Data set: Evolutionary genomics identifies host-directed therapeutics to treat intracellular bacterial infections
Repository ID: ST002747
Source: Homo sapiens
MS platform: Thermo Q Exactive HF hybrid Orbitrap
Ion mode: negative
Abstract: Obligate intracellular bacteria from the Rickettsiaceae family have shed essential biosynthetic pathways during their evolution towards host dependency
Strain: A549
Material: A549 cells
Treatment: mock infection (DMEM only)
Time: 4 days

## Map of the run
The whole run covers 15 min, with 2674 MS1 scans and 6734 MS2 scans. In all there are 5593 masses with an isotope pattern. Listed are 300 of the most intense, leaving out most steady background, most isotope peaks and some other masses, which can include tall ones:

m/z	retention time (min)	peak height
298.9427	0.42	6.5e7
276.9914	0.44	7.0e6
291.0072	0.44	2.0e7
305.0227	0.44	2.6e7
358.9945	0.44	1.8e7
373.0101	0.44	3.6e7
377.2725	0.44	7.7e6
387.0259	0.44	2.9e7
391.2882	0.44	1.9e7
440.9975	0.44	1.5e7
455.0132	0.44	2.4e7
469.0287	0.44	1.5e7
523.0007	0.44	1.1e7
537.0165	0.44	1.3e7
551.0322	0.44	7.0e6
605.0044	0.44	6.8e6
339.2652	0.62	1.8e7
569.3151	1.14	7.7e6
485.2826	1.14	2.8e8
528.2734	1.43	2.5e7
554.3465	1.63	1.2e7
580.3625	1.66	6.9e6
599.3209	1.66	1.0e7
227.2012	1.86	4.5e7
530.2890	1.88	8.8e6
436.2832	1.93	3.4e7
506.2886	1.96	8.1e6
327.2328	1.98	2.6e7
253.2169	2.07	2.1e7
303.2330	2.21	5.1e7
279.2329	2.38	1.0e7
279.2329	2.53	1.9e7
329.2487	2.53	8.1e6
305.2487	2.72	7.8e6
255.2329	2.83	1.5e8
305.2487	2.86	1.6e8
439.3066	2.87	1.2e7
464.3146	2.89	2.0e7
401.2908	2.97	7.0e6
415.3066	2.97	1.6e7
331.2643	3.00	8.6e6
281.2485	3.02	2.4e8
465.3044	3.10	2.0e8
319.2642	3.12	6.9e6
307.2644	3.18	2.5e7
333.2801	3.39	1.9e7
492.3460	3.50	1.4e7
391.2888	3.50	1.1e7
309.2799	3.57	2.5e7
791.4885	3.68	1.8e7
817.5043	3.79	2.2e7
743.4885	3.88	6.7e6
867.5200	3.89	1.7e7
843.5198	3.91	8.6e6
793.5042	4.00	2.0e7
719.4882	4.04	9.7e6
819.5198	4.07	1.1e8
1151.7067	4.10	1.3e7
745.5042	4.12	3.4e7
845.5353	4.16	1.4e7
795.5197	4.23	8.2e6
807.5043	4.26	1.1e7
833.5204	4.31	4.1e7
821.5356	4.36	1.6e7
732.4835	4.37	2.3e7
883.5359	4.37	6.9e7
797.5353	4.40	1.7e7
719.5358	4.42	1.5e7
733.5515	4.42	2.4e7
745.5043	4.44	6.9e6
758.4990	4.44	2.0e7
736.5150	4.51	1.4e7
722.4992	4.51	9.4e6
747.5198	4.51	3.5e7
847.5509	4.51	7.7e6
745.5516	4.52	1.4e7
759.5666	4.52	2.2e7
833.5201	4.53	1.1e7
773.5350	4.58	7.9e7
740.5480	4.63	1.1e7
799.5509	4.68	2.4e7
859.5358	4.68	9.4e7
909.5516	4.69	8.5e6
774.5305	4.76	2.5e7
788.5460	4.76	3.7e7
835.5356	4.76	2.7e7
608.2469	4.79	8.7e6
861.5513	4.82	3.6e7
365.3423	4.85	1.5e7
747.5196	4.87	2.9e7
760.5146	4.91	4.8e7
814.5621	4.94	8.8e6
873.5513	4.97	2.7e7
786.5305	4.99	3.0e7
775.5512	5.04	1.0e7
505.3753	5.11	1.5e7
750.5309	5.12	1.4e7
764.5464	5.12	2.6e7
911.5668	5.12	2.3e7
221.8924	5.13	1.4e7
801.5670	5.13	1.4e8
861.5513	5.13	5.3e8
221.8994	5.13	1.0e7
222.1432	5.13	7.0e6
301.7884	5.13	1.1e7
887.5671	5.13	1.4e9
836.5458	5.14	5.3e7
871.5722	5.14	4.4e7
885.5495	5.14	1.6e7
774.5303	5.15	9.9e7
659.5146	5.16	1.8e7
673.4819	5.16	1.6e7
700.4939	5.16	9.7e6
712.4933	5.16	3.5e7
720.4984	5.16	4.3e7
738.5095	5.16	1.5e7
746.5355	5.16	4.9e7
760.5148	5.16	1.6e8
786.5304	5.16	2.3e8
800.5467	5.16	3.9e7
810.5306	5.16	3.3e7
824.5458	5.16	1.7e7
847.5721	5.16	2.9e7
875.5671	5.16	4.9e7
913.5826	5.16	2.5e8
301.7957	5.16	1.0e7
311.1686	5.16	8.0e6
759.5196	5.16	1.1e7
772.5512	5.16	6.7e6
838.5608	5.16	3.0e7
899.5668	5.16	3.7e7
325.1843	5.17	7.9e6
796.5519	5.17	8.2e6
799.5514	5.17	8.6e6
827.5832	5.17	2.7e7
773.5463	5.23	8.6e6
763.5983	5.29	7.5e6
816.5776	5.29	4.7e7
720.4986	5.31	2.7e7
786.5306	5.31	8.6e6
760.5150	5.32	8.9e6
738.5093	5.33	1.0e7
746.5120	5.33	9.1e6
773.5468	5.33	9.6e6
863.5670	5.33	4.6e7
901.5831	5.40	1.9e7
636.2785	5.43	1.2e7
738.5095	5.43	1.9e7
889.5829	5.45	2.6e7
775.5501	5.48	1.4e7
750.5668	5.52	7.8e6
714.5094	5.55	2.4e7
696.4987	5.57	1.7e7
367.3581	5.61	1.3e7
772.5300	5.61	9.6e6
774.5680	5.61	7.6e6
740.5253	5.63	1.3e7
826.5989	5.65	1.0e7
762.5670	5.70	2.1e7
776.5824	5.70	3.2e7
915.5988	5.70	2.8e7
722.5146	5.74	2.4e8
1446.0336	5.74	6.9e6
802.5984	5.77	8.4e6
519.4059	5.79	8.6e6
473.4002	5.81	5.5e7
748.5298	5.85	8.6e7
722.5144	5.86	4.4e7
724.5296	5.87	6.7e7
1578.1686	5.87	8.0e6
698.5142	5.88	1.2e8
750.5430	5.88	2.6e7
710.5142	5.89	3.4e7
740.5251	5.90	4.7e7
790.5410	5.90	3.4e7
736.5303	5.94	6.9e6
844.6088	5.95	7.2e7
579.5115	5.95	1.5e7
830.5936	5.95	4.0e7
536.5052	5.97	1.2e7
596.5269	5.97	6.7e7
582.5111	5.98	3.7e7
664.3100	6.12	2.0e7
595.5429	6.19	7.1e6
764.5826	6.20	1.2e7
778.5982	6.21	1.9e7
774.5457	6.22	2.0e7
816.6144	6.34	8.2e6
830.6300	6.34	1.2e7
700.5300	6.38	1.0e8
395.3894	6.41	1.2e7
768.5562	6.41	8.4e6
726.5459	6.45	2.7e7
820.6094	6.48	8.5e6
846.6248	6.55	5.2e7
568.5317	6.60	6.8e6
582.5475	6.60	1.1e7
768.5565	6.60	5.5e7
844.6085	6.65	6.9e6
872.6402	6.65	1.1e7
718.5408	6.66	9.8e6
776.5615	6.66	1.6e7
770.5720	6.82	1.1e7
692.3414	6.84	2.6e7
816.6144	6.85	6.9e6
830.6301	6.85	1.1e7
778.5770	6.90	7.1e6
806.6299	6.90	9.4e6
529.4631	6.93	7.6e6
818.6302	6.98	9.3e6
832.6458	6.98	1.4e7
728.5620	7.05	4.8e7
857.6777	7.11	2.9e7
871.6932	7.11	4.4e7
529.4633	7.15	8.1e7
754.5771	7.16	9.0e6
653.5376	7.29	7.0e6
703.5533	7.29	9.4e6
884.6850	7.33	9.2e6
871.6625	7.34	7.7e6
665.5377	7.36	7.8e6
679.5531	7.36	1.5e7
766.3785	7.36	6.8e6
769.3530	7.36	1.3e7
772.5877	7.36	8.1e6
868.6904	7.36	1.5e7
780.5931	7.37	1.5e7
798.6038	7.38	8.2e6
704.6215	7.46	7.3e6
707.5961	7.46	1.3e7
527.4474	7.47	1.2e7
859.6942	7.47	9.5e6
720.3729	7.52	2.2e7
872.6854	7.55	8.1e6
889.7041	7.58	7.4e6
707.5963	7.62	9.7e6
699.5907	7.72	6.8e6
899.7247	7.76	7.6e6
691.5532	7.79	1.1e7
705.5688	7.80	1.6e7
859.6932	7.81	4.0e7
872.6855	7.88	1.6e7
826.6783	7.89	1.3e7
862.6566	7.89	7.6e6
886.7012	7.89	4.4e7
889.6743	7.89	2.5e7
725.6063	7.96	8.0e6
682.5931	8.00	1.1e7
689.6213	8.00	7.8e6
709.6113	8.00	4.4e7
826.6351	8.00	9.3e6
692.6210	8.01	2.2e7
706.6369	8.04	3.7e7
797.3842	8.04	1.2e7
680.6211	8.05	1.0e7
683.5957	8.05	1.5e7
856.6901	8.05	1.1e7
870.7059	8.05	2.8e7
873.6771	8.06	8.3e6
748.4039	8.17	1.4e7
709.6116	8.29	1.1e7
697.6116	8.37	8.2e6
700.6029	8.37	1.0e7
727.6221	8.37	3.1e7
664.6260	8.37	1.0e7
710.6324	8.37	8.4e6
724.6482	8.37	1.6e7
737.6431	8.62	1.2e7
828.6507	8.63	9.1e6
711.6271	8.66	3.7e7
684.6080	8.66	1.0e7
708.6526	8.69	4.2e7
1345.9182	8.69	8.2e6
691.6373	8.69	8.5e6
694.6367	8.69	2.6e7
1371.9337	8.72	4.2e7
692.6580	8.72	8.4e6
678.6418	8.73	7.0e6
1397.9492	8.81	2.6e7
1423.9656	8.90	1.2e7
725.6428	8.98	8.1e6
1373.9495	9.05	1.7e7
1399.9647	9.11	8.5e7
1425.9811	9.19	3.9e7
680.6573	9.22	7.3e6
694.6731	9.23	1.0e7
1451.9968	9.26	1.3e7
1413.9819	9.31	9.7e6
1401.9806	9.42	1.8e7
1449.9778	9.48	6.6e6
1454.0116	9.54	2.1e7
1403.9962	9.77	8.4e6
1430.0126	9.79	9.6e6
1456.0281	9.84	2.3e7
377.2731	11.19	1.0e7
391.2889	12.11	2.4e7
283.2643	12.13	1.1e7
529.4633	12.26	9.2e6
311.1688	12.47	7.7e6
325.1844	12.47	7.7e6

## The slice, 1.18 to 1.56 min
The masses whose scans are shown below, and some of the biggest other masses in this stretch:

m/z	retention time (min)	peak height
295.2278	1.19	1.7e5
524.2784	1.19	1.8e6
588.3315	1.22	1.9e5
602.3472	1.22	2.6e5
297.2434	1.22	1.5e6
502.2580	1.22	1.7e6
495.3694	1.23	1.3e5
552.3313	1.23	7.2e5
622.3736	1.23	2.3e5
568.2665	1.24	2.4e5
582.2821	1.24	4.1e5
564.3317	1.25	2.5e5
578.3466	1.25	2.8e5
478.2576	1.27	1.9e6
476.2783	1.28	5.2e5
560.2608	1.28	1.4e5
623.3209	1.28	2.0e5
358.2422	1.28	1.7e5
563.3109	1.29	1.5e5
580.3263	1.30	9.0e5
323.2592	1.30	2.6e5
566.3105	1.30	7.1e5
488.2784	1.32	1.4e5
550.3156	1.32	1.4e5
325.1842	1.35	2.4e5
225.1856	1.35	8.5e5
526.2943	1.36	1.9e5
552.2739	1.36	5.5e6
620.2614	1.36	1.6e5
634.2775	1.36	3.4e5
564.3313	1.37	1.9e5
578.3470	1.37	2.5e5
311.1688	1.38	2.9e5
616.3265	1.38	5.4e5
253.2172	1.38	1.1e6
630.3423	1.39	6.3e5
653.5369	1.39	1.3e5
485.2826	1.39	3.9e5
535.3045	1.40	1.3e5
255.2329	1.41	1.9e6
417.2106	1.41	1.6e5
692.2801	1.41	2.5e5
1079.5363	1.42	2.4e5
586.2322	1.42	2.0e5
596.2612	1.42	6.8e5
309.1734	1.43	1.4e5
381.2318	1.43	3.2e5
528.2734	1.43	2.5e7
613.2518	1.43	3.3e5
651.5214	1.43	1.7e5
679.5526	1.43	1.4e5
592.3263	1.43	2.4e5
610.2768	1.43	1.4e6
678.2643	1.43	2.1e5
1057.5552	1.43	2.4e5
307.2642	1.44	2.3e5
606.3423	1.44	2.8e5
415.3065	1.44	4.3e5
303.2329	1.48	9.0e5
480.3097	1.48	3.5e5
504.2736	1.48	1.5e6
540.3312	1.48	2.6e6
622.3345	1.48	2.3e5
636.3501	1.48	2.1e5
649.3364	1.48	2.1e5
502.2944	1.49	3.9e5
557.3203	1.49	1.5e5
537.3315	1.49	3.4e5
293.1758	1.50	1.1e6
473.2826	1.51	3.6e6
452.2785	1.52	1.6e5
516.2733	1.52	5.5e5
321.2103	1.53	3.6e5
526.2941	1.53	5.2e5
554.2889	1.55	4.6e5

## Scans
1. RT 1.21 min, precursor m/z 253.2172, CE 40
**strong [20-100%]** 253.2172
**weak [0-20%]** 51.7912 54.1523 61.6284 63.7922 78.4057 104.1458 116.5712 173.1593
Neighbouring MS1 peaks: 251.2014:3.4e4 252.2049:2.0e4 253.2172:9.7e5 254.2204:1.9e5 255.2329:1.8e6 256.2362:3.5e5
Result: Best ion formula, uncertain: C16H29O2-. A better scan would help confirm this.

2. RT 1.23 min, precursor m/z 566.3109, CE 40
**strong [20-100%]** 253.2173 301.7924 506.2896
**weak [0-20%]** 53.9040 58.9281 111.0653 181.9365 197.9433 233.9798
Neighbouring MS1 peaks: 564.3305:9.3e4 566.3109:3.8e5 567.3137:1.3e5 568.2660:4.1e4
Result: Best ion formula, uncertain: C26H49NO10P-. (p = 0.76).
Peak assignments:
- 233.9798 C6H5NO7P-
- 253.2173 C16H29O2-
- 506.2896 C24H45NO8P- loss of C2H4O2

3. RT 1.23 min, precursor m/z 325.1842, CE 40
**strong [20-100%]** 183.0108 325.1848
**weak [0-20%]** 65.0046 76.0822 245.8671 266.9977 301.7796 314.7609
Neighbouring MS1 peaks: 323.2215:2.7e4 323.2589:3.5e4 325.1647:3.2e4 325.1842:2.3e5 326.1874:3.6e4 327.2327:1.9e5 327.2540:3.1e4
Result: Best ion formula, uncertain: C18H29O3S-. A better scan would help confirm this.

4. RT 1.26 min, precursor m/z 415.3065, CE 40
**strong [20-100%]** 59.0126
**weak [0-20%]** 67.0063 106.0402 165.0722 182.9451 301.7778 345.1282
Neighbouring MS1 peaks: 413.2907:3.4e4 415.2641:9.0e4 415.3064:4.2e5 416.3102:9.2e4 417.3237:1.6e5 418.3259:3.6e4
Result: Best ion formula, uncertain: C23H43O6-. A better scan would help confirm this.

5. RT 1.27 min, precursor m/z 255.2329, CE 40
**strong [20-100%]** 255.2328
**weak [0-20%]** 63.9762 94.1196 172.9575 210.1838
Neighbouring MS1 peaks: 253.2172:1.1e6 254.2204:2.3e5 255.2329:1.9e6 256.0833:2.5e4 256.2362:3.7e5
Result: Best ion formula, uncertain: C16H31O2-. A better scan would help confirm this.

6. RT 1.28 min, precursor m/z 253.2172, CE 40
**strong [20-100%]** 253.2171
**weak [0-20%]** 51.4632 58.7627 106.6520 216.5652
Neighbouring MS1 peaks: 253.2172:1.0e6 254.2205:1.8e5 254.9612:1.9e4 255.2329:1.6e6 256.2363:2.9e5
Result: Best ion formula, uncertain: C16H29O2-. A better scan would help confirm this.

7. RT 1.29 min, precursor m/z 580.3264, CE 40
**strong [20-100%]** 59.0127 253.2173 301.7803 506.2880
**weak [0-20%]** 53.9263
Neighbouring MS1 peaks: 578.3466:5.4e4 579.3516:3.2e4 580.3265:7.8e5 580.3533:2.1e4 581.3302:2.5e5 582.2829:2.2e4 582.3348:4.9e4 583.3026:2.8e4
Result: C27H51NO10P-; most likely C26H50NO8P as [M+HCOO]-. No structure assigned. (p = 0.86). Class: Glycerophospholipids.
Peak assignments:
- 253.2173 C16H29O2-
- 506.2880 C24H45NO8P- loss of C3H6O2

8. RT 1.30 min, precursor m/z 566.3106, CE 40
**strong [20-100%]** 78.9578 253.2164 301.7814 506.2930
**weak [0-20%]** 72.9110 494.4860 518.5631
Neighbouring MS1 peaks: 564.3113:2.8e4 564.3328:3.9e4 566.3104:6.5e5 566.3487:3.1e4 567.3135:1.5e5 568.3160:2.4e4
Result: Best ion formula, uncertain: C26H49NO10P-. A better scan would help confirm this.

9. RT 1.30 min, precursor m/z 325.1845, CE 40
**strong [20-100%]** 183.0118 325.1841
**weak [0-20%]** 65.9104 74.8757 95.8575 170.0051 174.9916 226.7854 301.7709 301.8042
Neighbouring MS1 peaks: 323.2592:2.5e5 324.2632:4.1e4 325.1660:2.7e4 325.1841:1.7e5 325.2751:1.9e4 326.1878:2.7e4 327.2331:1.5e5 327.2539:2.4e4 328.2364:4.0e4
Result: [M-H]- of C18H30O3S; a weak lead is Dodecylbenzenesulfonic acid, CCCCCCCCCCCCc1ccc(S(=O)(=O)O)cc1 or something close to it.

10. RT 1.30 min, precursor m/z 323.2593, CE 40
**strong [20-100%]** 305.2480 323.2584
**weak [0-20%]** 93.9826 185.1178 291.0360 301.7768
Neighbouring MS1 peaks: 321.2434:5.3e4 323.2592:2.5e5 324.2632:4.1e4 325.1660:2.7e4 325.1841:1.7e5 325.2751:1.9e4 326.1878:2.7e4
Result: Ion formula C20H35O3-; adduct and structure open. A better scan would help confirm this.

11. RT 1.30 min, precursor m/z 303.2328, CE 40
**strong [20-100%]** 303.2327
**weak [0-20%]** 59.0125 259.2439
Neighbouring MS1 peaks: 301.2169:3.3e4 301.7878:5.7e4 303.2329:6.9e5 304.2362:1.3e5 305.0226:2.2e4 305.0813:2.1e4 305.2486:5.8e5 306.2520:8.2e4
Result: Ion formula C20H31O2-; adduct and structure open. A better scan would help confirm this.

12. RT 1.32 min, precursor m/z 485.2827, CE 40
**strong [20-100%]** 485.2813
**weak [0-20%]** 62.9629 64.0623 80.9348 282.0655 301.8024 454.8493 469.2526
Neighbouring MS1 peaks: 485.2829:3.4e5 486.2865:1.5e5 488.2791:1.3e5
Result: Best ion formula, uncertain: C29H42O4P-. A better scan would help confirm this.

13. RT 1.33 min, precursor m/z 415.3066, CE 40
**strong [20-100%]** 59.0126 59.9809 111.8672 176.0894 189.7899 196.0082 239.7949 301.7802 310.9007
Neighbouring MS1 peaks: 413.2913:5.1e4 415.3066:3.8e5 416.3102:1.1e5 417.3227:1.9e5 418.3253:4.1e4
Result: Best ion formula, uncertain: C23H43O6-. A better scan would help confirm this. Some main peaks are unassigned, so the spectrum may be mixed.

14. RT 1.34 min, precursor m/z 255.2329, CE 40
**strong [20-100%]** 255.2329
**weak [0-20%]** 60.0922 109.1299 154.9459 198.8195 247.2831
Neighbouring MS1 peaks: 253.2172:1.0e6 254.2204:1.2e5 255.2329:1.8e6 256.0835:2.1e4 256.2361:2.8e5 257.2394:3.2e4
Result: Best ion formula, uncertain: C16H31O2-. A better scan would help confirm this.

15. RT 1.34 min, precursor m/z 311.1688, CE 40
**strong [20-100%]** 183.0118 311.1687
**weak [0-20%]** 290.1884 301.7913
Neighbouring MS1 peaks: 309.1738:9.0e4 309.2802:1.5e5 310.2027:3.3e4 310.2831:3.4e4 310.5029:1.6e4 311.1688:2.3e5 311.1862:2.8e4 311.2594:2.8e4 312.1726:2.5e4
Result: Best ion formula, uncertain: C17H27O3S-. (p = 0.53).
Chance of each structure for C17H28O3S [M-H]-:
- 4-undecan-3-ylbenzenesulfonic acid, CCCCCCCCC(CC)c1ccc(S(=O)(=O)O)cc1 0.09
- 4-undecylbenzenesulfonic acid, CCCCCCCCCCCc1ccc(S(=O)(=O)O)cc1 0.03
- something else 0.88
Peak assignments:
- 183.0118 C8H7O3S-
- 311.1687 C17H27O3S- precursor

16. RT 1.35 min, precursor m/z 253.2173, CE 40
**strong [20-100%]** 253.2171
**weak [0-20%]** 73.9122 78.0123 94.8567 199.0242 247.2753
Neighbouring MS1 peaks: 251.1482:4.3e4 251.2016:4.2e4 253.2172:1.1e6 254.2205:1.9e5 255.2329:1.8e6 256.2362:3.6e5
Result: Best ion formula, uncertain: C16H29O2-. A better scan would help confirm this.

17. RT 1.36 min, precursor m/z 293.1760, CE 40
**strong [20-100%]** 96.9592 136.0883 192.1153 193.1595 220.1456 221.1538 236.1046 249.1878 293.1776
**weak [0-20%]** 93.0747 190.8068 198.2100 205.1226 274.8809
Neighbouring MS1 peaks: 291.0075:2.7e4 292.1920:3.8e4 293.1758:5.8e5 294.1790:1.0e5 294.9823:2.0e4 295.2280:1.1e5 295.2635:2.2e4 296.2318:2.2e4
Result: Tentative formulas, best first: C17H25O4- 0.83. Assuming C17H25O4-: fragment formulas: 221.1538 C14H21O2-, 205.1226 C13H17O2-, 193.1595 C13H21O-. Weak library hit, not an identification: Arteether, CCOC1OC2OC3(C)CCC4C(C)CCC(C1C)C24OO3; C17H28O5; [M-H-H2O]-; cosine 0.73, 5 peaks.

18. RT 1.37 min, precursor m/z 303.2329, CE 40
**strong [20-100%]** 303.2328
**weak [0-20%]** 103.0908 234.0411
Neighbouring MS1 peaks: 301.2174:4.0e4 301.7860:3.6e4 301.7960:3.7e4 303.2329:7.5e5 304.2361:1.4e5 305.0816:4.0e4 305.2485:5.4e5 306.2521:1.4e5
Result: Ion formula C20H31O2-; adduct and structure open. A better scan would help confirm this.

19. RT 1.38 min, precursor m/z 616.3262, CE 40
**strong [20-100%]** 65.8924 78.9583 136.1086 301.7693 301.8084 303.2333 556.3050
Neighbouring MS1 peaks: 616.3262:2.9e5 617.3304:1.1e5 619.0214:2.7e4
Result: Best ion formula, uncertain: C30H51NO10P-. A better scan would help confirm this. (p = 0.69).
Peak assignments:
- 78.9583 O3P-
- 303.2333 C20H31O2-
- 556.3050 C28H47NO8P- loss of C2H4O2

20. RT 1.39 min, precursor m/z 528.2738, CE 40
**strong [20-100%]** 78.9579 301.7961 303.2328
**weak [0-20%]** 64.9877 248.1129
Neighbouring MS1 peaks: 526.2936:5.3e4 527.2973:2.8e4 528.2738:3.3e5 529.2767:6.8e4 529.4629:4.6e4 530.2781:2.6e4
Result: C26H43NO8P-; most likely C26H44NO8P as [M-H]-. No structure assigned. (p = 0.81). Class: Glycerophospholipids. A better scan would help confirm this.
Chance of each structure for C26H44NO8P [M-H]-:
- CCCCCC=CCC=CCC=CCC=CCCCC(=O)OC(COC=O)COP(=O)(O)OCCN (in silico) 0.09
- CCCCCC=CCC=CCC=CCC=CCCCC(=O)OCC(COP(=O)(O)OCCN)OC=O (in silico) 0.04
- something else 0.87
Peak assignments:
- 303.2328 C20H31O2-

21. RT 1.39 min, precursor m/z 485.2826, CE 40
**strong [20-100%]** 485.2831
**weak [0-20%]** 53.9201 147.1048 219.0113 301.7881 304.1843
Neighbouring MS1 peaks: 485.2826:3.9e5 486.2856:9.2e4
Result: Best ion formula, uncertain: C29H42O4P-. A better scan would help confirm this.

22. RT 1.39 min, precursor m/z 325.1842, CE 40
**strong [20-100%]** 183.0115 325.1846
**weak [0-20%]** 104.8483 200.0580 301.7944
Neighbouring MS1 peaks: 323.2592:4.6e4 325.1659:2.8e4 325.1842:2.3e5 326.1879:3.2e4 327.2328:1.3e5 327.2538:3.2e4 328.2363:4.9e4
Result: [M-H]- of C18H30O3S; a weak lead is 4-dodecan-3-ylbenzenesulfonic acid, CCCCCCCCCC(CC)c1ccc(S(=O)(=O)O)cc1 or something close to it. (p = 0.50). Class: Benzene and substituted derivatives. A better scan would help confirm this.
Chance of each structure for C18H30O3S [M-H]-:
- 4-dodecan-3-ylbenzenesulfonic acid, CCCCCCCCCC(CC)c1ccc(S(=O)(=O)O)cc1 0.22
- Dodecylbenzenesulfonic acid, CCCCCCCCCCCCc1ccc(S(=O)(=O)O)cc1 0.07
- 4-dodecan-4-ylbenzenesulfonic acid, CCCCCCCCC(CCC)c1ccc(S(=O)(=O)O)cc1 0.05
- 4-dodecan-6-ylbenzenesulfonic acid, CCCCCCC(CCCCC)c1ccc(S(=O)(=O)O)cc1 0.05
- 4-dodecan-5-ylbenzenesulfonic acid, CCCCCCCC(CCCC)c1ccc(S(=O)(=O)O)cc1 0.05
- something else 0.56
Peak assignments:
- 183.0115 C8H7O3S-
- 325.1846 C18H29O3S- precursor

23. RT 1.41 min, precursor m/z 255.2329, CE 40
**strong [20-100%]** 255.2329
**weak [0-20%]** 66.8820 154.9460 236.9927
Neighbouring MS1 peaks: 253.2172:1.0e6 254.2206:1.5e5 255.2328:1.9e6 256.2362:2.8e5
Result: Best ion formula, uncertain: C16H31O2-. A better scan would help confirm this.

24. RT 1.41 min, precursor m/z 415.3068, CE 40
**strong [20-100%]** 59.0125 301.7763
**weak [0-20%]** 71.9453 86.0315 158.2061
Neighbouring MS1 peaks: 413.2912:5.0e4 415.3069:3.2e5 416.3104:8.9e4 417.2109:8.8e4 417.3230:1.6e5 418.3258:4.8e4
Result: Best ion formula, uncertain: C23H43O6-. A better scan would help confirm this.

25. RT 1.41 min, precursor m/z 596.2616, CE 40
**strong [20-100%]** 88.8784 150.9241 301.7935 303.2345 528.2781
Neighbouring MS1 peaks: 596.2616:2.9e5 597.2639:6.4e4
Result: Comes out with scan 20, and the two masses fit one molecule, C26H44NO8P, as [M-H]- there and [M-H+HCOONa]- here. So this ion is probably C27H44NNaO10P-.

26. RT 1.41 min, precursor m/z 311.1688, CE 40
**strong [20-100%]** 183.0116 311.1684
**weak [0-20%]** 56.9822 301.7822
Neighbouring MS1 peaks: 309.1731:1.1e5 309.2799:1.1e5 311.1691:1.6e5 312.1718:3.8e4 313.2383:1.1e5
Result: Best ion formula, uncertain: C17H27O3S-. (p = 0.53).
Chance of each structure for C17H28O3S [M-H]-:
- 4-undecan-3-ylbenzenesulfonic acid, CCCCCCCCC(CC)c1ccc(S(=O)(=O)O)cc1 0.12
- C11-LAS, CCCCCCC(CCCC)c1ccc(S(=O)(=O)O)cc1 0.04
- something else 0.84
Peak assignments:
- 183.0116 C8H7O3S-
- 311.1684 C17H27O3S- precursor

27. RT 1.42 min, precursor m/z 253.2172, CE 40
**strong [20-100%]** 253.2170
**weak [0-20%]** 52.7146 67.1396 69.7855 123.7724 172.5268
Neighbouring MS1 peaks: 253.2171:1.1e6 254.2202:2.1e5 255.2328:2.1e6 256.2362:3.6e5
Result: Best ion formula, uncertain: C16H29O2-. A better scan would help confirm this.

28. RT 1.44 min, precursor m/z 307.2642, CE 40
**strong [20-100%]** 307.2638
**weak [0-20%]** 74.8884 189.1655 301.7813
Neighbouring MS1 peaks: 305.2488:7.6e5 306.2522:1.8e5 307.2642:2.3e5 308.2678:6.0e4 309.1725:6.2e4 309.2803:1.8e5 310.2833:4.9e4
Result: Best ion formula, uncertain: C20H35O2-.

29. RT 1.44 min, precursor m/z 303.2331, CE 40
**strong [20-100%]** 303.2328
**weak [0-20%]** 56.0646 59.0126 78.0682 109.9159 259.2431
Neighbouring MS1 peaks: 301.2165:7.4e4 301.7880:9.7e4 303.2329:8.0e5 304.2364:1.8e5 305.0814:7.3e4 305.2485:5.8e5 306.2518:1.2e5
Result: C20H31O2-; most likely C20H32O2 as [M-H]-. No structure assigned.

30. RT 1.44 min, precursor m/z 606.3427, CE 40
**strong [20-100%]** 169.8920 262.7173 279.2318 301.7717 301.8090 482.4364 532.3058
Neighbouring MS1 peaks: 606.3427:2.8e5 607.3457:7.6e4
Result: C29H53NO10P-; most likely C28H52NO8P as [M+HCOO]-. No structure assigned. Some main peaks are unassigned, so the spectrum may be mixed.

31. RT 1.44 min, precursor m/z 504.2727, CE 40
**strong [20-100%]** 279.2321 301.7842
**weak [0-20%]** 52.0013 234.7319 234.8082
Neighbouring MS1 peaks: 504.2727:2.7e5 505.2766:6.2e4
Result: Tentative formulas, best first: C26H38N3O7- 0.10. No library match.

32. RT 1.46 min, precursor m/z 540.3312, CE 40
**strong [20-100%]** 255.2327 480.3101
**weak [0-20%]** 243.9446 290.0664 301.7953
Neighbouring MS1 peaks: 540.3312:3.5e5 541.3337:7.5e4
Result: [M+HCOO]- of LPC 16:0, C24H50NO7P (rule-based lipid annotation).
Peak assignments:
- 255.2327 C16H31O2-
- 480.3101 C23H47NO7P- loss of C2H4O2

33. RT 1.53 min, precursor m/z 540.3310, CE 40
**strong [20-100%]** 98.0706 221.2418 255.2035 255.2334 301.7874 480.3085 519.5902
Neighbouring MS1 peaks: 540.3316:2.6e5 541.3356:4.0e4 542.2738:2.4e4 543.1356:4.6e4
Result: Fragments are those of a lysophosphatidylcholine. Mass fits LPC 16:0, C24H50NO7P, as [M+HCOO]-.
Peak assignments:
- 255.2334 C16H31O2-
- 480.3085 C23H47NO7P- loss of C2H4O2

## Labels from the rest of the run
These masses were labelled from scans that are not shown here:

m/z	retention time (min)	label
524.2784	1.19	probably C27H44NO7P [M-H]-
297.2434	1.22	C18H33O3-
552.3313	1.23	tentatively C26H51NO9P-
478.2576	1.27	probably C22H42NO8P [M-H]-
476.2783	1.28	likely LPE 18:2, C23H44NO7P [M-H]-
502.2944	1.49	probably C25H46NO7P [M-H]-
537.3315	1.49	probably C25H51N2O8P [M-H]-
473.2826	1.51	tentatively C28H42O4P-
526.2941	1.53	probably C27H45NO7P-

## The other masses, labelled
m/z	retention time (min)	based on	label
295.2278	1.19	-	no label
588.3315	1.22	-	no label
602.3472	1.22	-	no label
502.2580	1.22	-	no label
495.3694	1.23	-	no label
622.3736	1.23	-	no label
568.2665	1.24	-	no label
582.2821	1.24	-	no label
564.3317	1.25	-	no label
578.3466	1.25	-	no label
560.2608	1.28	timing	probably [M-H+CH3COONa]- of the molecule that gives 478.2576 (C22H42NO8P)
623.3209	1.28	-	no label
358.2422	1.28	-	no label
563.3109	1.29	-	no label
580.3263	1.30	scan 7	probably C26H50NO8P [M+HCOO]-
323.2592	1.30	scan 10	probably C20H35O3-
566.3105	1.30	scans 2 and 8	tentatively C26H49NO10P-
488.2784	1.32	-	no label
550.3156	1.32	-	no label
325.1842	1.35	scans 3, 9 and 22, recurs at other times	tentatively Dodecylbenzenesulfonic acid or an isomer, C18H30O3S [M-H]-, usually a lab contaminant (perhaps background, or a peak's tail)
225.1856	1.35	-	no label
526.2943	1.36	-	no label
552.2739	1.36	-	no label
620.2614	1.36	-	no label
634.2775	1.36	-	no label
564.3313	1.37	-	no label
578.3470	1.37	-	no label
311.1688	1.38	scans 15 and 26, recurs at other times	tentatively C17H27O3S- (perhaps background, or a peak's tail)
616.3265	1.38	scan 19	tentatively C30H51NO10P-
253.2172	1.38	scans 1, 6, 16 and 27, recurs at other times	tentatively C16H29O2- (perhaps background, or a peak's tail)
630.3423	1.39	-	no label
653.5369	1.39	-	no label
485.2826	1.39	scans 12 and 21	tentatively C29H42O4P-
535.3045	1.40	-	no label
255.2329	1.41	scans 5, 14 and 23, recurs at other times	tentatively C16H31O2- (perhaps background, or a peak's tail)
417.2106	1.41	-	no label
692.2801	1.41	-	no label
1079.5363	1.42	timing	probably [2M+Na-2H]- of the molecule that gives 528.2734 (C26H44NO8P)
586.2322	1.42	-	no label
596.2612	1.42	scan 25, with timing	probably [M-H+HCOONa]- of the molecule that gives 528.2734 (C26H44NO8P)
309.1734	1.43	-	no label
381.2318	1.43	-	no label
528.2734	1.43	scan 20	probably C26H44NO8P [M-H]-
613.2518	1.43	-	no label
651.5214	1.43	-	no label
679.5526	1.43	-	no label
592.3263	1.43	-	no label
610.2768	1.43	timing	probably [M-H+CH3COONa]- of the molecule that gives 528.2734 (C26H44NO8P)
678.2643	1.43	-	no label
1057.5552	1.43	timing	probably [2M-H]- of the molecule that gives 528.2734 (C26H44NO8P)
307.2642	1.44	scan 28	tentatively C20H35O2-
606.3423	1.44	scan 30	probably C28H52NO8P [M+HCOO]- (the spectrum may be mixed)
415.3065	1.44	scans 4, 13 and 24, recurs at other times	tentatively C23H43O6- (perhaps background, or a peak's tail)
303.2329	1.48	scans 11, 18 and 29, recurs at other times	probably C20H32O2 [M-H]- (perhaps background, or a peak's tail)
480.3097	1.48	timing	probably an in-source fragment of the molecule that gives 540.3312 (LPC 16:0)
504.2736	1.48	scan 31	no label
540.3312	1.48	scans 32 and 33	LPC 16:0, C24H50NO7P [M+HCOO]-
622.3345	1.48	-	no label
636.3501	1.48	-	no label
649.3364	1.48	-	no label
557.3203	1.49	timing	probably [M+NO3]- of the molecule that gives 540.3312 (LPC 16:0)
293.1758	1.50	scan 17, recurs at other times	no label (perhaps background, or a peak's tail)
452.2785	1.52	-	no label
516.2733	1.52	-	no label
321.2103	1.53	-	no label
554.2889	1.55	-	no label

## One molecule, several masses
- At 1.27 min, 2 masses probably come from one molecule, C22H42NO8P: 478.2576 [M-H]- and 560.2608 [M-H+CH3COONa]-.
- At 1.43 min, 5 masses probably come from one molecule, C26H44NO8P: 528.2734 [M-H]-, 596.2612 [M-H+HCOONa]-, 610.2768 [M-H+CH3COONa]-, 1057.5552 [2M-H]- and 1079.5363 [2M+Na-2H]-.
- At 1.48 min, 3 masses probably come from one molecule, LPC 16:0 (C24H50NO7P): 540.3312 [M+HCOO]-, 557.3203 [M+NO3]- and 480.3097 fragment.